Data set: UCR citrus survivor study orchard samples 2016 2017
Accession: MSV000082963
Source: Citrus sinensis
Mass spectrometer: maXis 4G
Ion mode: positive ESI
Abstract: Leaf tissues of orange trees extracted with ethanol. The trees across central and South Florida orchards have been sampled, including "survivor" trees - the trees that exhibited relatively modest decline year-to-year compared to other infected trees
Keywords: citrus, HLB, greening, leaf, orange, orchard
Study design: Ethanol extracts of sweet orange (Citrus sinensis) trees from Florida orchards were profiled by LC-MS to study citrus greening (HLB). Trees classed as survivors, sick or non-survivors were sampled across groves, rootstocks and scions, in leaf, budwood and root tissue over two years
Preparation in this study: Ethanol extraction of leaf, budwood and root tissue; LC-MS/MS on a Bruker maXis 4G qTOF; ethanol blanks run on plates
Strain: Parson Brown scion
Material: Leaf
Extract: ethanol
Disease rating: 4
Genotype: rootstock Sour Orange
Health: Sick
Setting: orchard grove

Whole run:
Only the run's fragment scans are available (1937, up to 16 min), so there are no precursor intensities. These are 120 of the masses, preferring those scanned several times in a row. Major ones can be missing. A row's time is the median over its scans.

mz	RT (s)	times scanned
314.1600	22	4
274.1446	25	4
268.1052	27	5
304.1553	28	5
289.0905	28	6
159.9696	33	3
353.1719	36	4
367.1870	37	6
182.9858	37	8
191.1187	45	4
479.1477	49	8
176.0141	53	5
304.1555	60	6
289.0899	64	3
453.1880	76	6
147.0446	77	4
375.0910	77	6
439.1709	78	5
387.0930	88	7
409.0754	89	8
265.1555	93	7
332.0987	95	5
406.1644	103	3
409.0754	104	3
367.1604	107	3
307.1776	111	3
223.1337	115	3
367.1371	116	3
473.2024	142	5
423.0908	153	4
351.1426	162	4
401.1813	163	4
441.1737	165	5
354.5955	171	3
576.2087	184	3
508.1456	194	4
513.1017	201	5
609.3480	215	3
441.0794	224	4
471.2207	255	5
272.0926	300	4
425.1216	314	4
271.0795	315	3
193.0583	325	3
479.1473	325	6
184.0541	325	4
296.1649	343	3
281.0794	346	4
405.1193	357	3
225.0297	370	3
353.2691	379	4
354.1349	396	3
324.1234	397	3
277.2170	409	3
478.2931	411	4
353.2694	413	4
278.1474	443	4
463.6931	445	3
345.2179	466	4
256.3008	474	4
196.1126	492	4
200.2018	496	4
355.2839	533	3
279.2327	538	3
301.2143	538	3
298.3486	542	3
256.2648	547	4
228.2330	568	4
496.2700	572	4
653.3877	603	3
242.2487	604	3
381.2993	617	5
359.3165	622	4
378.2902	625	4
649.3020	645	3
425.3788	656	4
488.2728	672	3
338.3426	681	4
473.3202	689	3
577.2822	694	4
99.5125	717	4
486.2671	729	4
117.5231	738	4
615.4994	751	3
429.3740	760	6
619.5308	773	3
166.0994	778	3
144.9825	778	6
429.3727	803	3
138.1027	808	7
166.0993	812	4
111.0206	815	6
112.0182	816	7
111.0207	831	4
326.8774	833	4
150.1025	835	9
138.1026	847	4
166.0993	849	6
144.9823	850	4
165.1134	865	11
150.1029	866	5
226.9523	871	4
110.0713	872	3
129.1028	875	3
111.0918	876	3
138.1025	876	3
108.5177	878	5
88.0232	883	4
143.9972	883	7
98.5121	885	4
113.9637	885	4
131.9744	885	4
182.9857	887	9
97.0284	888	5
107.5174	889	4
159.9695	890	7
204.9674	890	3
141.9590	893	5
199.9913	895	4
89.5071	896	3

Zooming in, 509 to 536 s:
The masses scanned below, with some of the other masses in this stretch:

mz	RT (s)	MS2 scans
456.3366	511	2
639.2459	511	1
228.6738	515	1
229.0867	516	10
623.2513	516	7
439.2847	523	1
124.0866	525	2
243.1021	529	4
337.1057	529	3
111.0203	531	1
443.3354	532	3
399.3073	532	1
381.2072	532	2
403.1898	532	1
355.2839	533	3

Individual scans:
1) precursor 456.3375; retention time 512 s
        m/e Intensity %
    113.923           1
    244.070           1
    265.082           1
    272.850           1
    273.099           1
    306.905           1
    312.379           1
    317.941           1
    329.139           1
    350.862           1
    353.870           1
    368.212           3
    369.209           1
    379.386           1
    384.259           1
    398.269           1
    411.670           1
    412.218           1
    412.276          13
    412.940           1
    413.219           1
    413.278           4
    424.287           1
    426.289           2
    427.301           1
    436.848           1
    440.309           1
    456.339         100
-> Tentatively ethyl violet, CCN(CC)c1ccc(C(=C2C=CC(=[N+](CC)CC)C=C2)c2ccc(N(CC)CC)cc2)cc1 (C31H42N3, [M]+). A better scan would help confirm this.
Ranked candidates for C31H42N3 [M]+:
- ethyl violet, CCN(CC)c1ccc(C(=C2C=CC(=[N+](CC)CC)C=C2)c2ccc(N(CC)CC)cc2)cc1 68%
- other 32%
Peak formulas, by exact mass:
- 412.276 C28H34N3+ (loss of C3H8)
- 426.289 C29H36N3+ (loss of C2H6)
- 440.309 C30H38N3+ (loss of CH4)
- 456.339 precursor

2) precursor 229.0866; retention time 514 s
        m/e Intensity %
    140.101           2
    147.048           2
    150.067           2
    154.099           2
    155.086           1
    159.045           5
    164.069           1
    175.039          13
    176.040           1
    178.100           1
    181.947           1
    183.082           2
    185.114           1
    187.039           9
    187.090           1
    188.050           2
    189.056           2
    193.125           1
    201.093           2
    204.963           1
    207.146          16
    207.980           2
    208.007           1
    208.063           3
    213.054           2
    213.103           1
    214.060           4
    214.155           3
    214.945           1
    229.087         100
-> C14H13O3+; most likely C14H12O3 as [M+H]+. No structure assigned.

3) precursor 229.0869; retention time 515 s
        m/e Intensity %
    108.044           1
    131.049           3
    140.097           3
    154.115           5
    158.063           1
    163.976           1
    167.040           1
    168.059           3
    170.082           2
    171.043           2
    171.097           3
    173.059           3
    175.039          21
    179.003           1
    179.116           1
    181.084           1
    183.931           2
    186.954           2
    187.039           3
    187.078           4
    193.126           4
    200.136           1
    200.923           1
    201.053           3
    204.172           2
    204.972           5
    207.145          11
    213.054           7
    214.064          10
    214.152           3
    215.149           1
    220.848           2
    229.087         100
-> Best ion formula, uncertain: C14H13O3+.

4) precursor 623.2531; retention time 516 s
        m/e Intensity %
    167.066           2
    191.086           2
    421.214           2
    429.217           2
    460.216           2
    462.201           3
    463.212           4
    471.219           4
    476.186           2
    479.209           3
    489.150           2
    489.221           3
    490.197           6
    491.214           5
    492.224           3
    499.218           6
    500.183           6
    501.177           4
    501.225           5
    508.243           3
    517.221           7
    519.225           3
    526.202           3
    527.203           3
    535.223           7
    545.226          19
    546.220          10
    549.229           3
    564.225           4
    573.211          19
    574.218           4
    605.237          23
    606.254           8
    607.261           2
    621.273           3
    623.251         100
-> Best ion formula, uncertain: C35H35N4O7+.
Ranked candidates for C35H34N4O7 [M+H]+:
- CCC1=C(C)c2cc3nc(cc4[nH]c(c5c6[nH]c(cc1n2)c(C)c6C(=O)OC5=O)C(CCC(=O)OC)C4C)C(C)=C3C=CC(=O)O 10%
- other 90%
Peak formulas, by exact mass:
- 167.066 C4H11N2O5+
- 191.086 C15H11+
- 462.201 C26H28N3O5+ (loss of C9H7NO2)
- 476.186 C31H26NO4+ (loss of C4H9N3O3)
- 491.214 C28H31N2O6+ (loss of C7H4N2O)
- 535.223 C33H31N2O5+ (loss of C2H4N2O2)
- 545.226 C31H33N2O7+ (loss of C4H2N2)
- 546.220 C30H32N3O7+ (loss of C5H3N)
- 573.211 C34H29N4O5+
- 605.237 C35H33N4O6+ (loss of H2O)
- 623.251 precursor

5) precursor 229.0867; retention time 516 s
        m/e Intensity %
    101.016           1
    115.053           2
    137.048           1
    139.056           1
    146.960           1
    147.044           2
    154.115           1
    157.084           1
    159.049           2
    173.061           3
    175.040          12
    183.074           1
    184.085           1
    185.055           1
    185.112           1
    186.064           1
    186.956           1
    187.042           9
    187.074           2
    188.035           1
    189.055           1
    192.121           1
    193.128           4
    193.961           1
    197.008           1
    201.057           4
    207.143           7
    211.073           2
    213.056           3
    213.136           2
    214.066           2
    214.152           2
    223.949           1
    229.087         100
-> C14H13O3+; most likely C14H12O3 as [M+H]+. No structure assigned.

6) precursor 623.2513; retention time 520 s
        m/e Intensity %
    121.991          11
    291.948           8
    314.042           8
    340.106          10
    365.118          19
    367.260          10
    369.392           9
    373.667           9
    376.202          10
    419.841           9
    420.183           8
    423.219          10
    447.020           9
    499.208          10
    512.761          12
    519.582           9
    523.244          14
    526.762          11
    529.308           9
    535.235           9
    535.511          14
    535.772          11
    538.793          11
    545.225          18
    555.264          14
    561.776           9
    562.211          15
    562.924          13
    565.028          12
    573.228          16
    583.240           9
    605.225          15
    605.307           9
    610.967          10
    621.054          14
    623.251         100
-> Best ion formula, uncertain: C35H35N4O7+. A better scan would help confirm this.

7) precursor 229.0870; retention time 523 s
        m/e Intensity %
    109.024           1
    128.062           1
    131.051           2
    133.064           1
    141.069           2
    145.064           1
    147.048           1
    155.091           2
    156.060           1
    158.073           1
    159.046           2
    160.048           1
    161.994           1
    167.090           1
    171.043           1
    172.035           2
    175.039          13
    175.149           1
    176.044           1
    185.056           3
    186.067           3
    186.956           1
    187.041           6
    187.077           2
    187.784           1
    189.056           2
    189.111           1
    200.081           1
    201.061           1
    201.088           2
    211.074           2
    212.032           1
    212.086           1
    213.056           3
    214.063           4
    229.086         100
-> Ion formula C14H13O3+; adduct and structure open. A better scan would help confirm this.

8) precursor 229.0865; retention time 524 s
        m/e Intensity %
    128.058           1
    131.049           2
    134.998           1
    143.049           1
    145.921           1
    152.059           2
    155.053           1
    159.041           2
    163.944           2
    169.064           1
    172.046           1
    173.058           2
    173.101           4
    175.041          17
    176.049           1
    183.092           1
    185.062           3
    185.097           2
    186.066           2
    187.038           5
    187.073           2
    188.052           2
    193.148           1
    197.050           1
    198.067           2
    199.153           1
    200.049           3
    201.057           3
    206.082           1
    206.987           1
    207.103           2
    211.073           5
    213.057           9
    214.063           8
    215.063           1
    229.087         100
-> Ion formula C14H13O3+; adduct and structure open. A better scan would help confirm this.

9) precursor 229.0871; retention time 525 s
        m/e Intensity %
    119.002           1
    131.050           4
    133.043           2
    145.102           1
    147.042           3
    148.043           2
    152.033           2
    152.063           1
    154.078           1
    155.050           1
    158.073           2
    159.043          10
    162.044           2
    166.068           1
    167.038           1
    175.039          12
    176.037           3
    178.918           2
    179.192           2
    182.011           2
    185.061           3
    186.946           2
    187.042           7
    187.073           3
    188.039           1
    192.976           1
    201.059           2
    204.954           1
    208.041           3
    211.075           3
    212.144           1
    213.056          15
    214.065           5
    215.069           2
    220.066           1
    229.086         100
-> C14H13O3+; most likely C14H12O3 as [M+H]+. No structure assigned. Likely class: Coumarins and derivatives. A better scan would help confirm this.
Ranked candidates for C14H12O3 [M+H]+:
- Seselin, CC1(C)C=Cc2c(ccc3ccc(=O)oc23)O1 8%
- angenomalin, C=C(C)C1Cc2c(ccc3ccc(=O)oc23)O1 7%
- other 85%
Peak formulas, by exact mass:
- 131.050 C9H7O+ (loss of C5H6O2)
- 145.102 C11H13+ (loss of C3O3)
- 155.050 C11H7O+ (loss of C3H6O2)
- 159.043 C10H7O2+ (loss of C4H6O)
- 175.039 C10H7O3+ (loss of C4H6)
- 185.061 C12H9O2+ (loss of C2H4O)
- 187.073 C12H11O2+ (loss of C2H2O)
- 211.075 C14H11O2+ (loss of H2O)
- 213.056 C13H9O3+ (loss of CH4)
- 229.086 precursor

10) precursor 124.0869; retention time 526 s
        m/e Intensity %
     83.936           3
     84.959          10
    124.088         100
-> Best ion formula, uncertain: C6H10N3+. A better scan would help confirm this.

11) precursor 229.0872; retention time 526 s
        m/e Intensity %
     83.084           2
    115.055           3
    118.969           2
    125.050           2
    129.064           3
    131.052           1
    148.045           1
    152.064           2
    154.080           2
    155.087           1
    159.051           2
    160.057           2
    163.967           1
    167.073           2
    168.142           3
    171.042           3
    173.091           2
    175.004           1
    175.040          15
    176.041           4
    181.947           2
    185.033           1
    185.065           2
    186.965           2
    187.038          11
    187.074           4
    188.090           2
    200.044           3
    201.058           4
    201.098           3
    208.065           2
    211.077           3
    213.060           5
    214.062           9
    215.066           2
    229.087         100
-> Best ion formula, uncertain: C14H13O3+.

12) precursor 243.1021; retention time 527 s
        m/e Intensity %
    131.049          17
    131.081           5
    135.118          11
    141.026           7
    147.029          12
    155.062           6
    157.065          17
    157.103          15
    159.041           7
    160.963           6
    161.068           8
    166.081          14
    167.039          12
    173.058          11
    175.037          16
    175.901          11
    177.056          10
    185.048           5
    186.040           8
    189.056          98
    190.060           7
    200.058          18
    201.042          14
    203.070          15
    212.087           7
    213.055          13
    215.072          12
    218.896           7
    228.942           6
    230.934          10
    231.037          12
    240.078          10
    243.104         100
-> Mass differences fit C3H2O3 to 157.103. Low-mass fragments fit 135.118 C10H15+.

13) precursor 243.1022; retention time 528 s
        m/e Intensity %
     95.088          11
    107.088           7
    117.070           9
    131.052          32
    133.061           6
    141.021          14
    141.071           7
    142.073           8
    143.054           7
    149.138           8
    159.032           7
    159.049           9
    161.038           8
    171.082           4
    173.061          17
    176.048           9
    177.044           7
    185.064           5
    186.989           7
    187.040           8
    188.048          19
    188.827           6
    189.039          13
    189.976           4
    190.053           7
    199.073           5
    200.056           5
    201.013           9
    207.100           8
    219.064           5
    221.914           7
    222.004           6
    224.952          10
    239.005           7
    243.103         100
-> Best ion formula, uncertain: C15H15O3+.

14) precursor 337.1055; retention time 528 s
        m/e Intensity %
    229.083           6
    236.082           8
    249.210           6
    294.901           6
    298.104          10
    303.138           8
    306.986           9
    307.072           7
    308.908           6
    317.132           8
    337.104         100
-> Best ion formula, uncertain: C18H18NaO5+. A better scan would help confirm this.

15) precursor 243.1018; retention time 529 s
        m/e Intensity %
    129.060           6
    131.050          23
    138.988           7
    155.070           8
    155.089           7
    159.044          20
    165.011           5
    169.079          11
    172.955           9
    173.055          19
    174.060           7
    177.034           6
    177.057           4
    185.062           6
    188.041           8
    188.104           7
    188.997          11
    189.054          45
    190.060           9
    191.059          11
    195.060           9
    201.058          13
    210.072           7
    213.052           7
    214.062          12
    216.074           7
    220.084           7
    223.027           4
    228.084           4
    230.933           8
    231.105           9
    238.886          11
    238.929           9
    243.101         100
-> Ion formula C15H15O3+; adduct and structure open.

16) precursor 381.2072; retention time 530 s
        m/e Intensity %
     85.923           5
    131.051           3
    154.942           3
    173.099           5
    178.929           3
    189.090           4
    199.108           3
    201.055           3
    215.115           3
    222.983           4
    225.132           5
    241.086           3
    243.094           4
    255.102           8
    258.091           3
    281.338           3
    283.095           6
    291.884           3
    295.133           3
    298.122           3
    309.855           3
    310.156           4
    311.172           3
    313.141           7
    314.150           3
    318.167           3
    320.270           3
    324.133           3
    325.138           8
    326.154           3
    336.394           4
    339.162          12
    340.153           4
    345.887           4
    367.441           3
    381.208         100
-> Best ion formula, uncertain: C24H29O4+. A better scan would help confirm this.

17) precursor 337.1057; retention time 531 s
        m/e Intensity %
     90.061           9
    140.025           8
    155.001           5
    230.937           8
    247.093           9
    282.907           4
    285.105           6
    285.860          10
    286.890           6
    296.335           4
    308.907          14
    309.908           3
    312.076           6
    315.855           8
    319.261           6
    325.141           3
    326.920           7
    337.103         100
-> Best ion formula, uncertain: C18H18NaO5+. A better scan would help confirm this.

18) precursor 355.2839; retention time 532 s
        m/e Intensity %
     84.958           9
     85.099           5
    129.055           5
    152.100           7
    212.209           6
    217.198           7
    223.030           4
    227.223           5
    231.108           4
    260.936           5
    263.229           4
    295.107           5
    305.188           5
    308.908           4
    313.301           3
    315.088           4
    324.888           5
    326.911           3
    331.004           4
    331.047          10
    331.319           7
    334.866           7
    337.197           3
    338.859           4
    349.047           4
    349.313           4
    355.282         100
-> Best ion formula, uncertain: C21H39O4+. A better scan would help confirm this.

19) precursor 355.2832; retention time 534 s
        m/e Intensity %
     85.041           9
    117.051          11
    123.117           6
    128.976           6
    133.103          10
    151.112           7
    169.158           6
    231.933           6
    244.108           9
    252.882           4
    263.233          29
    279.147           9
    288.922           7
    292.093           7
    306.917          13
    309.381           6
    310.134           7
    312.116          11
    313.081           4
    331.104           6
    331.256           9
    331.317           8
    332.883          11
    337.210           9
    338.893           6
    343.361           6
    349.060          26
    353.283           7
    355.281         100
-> Ion formula C21H39O4+; adduct and structure open. A better scan would help confirm this. Some main peaks are unassigned, so the spectrum may be mixed.

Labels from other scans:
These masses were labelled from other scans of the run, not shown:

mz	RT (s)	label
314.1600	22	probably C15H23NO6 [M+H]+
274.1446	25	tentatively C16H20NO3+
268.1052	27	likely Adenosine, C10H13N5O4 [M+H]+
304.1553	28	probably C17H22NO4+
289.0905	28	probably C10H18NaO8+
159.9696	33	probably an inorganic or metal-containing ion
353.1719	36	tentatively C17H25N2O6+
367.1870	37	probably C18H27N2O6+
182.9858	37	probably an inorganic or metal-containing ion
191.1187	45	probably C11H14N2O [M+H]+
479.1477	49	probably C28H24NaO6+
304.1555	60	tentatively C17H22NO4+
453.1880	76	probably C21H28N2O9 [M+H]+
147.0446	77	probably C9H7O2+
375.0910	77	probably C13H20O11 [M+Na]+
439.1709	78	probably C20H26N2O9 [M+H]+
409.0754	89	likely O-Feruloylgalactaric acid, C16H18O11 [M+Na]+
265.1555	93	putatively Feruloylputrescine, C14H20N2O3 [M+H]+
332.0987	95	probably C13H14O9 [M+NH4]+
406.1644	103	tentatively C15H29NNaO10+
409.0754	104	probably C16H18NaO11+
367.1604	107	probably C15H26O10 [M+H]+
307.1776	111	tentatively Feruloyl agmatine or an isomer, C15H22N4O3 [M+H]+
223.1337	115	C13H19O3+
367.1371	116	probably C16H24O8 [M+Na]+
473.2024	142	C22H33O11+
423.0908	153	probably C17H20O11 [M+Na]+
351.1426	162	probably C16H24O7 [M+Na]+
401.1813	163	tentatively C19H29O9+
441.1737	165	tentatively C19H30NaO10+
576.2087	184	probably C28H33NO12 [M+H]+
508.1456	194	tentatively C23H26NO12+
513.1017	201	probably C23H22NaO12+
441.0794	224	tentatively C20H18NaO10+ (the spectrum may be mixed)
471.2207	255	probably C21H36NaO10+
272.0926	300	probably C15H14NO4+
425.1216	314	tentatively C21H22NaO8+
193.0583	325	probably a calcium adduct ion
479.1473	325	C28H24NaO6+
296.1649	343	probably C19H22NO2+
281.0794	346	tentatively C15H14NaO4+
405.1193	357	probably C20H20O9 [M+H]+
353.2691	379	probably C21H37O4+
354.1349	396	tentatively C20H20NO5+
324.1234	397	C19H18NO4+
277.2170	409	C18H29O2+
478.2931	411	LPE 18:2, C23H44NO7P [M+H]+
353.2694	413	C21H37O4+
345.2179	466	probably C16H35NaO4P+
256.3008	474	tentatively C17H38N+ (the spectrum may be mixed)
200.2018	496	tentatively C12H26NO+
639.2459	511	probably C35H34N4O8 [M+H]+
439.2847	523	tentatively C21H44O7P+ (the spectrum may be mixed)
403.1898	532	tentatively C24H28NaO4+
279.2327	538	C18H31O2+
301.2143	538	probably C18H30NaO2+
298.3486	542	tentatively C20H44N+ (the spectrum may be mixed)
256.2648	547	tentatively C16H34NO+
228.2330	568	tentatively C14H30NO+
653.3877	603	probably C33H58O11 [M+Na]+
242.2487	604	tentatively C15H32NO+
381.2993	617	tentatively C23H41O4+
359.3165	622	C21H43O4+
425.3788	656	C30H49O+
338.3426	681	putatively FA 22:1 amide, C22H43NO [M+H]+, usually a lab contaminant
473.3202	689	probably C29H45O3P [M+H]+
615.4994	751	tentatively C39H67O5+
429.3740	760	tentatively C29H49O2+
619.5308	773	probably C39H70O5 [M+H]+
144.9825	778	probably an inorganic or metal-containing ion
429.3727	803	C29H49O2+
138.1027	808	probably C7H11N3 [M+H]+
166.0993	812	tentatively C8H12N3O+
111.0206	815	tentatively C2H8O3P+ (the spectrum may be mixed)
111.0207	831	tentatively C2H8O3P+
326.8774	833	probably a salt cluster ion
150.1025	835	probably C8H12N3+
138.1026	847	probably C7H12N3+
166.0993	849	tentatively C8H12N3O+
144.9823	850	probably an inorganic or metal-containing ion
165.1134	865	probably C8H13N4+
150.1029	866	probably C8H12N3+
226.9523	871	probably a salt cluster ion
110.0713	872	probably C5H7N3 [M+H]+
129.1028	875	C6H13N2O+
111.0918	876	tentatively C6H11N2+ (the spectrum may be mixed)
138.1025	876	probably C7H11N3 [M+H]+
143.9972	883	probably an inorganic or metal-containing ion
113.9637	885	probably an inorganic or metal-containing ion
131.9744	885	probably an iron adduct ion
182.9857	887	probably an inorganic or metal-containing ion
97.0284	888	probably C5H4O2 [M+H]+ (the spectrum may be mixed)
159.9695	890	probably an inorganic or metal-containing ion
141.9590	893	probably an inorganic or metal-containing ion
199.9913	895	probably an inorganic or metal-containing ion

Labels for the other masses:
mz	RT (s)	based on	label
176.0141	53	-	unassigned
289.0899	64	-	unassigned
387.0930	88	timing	probably [M+H]+ of the molecule that gives 409.0754 (likely O-Feruloylgalactaric acid)
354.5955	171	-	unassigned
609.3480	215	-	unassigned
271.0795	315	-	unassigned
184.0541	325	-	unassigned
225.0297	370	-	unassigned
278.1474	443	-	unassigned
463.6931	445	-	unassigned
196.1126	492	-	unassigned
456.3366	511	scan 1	tentatively ethyl violet, C31H42N3 [M]+, usually a lab contaminant
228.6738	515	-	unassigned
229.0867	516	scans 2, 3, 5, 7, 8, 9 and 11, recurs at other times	probably C14H12O3 [M+H]+ (perhaps background, or a peak's tail)
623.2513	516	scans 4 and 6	tentatively C35H35N4O7+
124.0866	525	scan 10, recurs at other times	tentatively C6H10N3+ (perhaps background, or a peak's tail)
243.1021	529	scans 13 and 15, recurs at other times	tentatively C15H15O3+ (perhaps background, or a peak's tail)
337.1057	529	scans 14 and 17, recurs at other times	tentatively C18H18NaO5+ (perhaps background, or a peak's tail)
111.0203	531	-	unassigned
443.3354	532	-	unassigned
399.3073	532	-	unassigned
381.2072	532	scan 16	tentatively C24H29O4+
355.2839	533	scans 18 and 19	tentatively C21H39O4+
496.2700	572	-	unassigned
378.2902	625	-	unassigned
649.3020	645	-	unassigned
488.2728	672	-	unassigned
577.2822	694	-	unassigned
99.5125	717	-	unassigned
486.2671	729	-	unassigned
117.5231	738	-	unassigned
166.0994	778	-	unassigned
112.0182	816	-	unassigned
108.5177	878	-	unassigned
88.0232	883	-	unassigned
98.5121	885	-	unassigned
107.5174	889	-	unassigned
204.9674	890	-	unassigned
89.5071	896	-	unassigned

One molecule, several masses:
- At 89 s, 2 masses probably come from one molecule, likely O-Feruloylgalactaric acid (C16H18O11): 409.0754 [M+Na]+ and 387.0930 [M+H]+.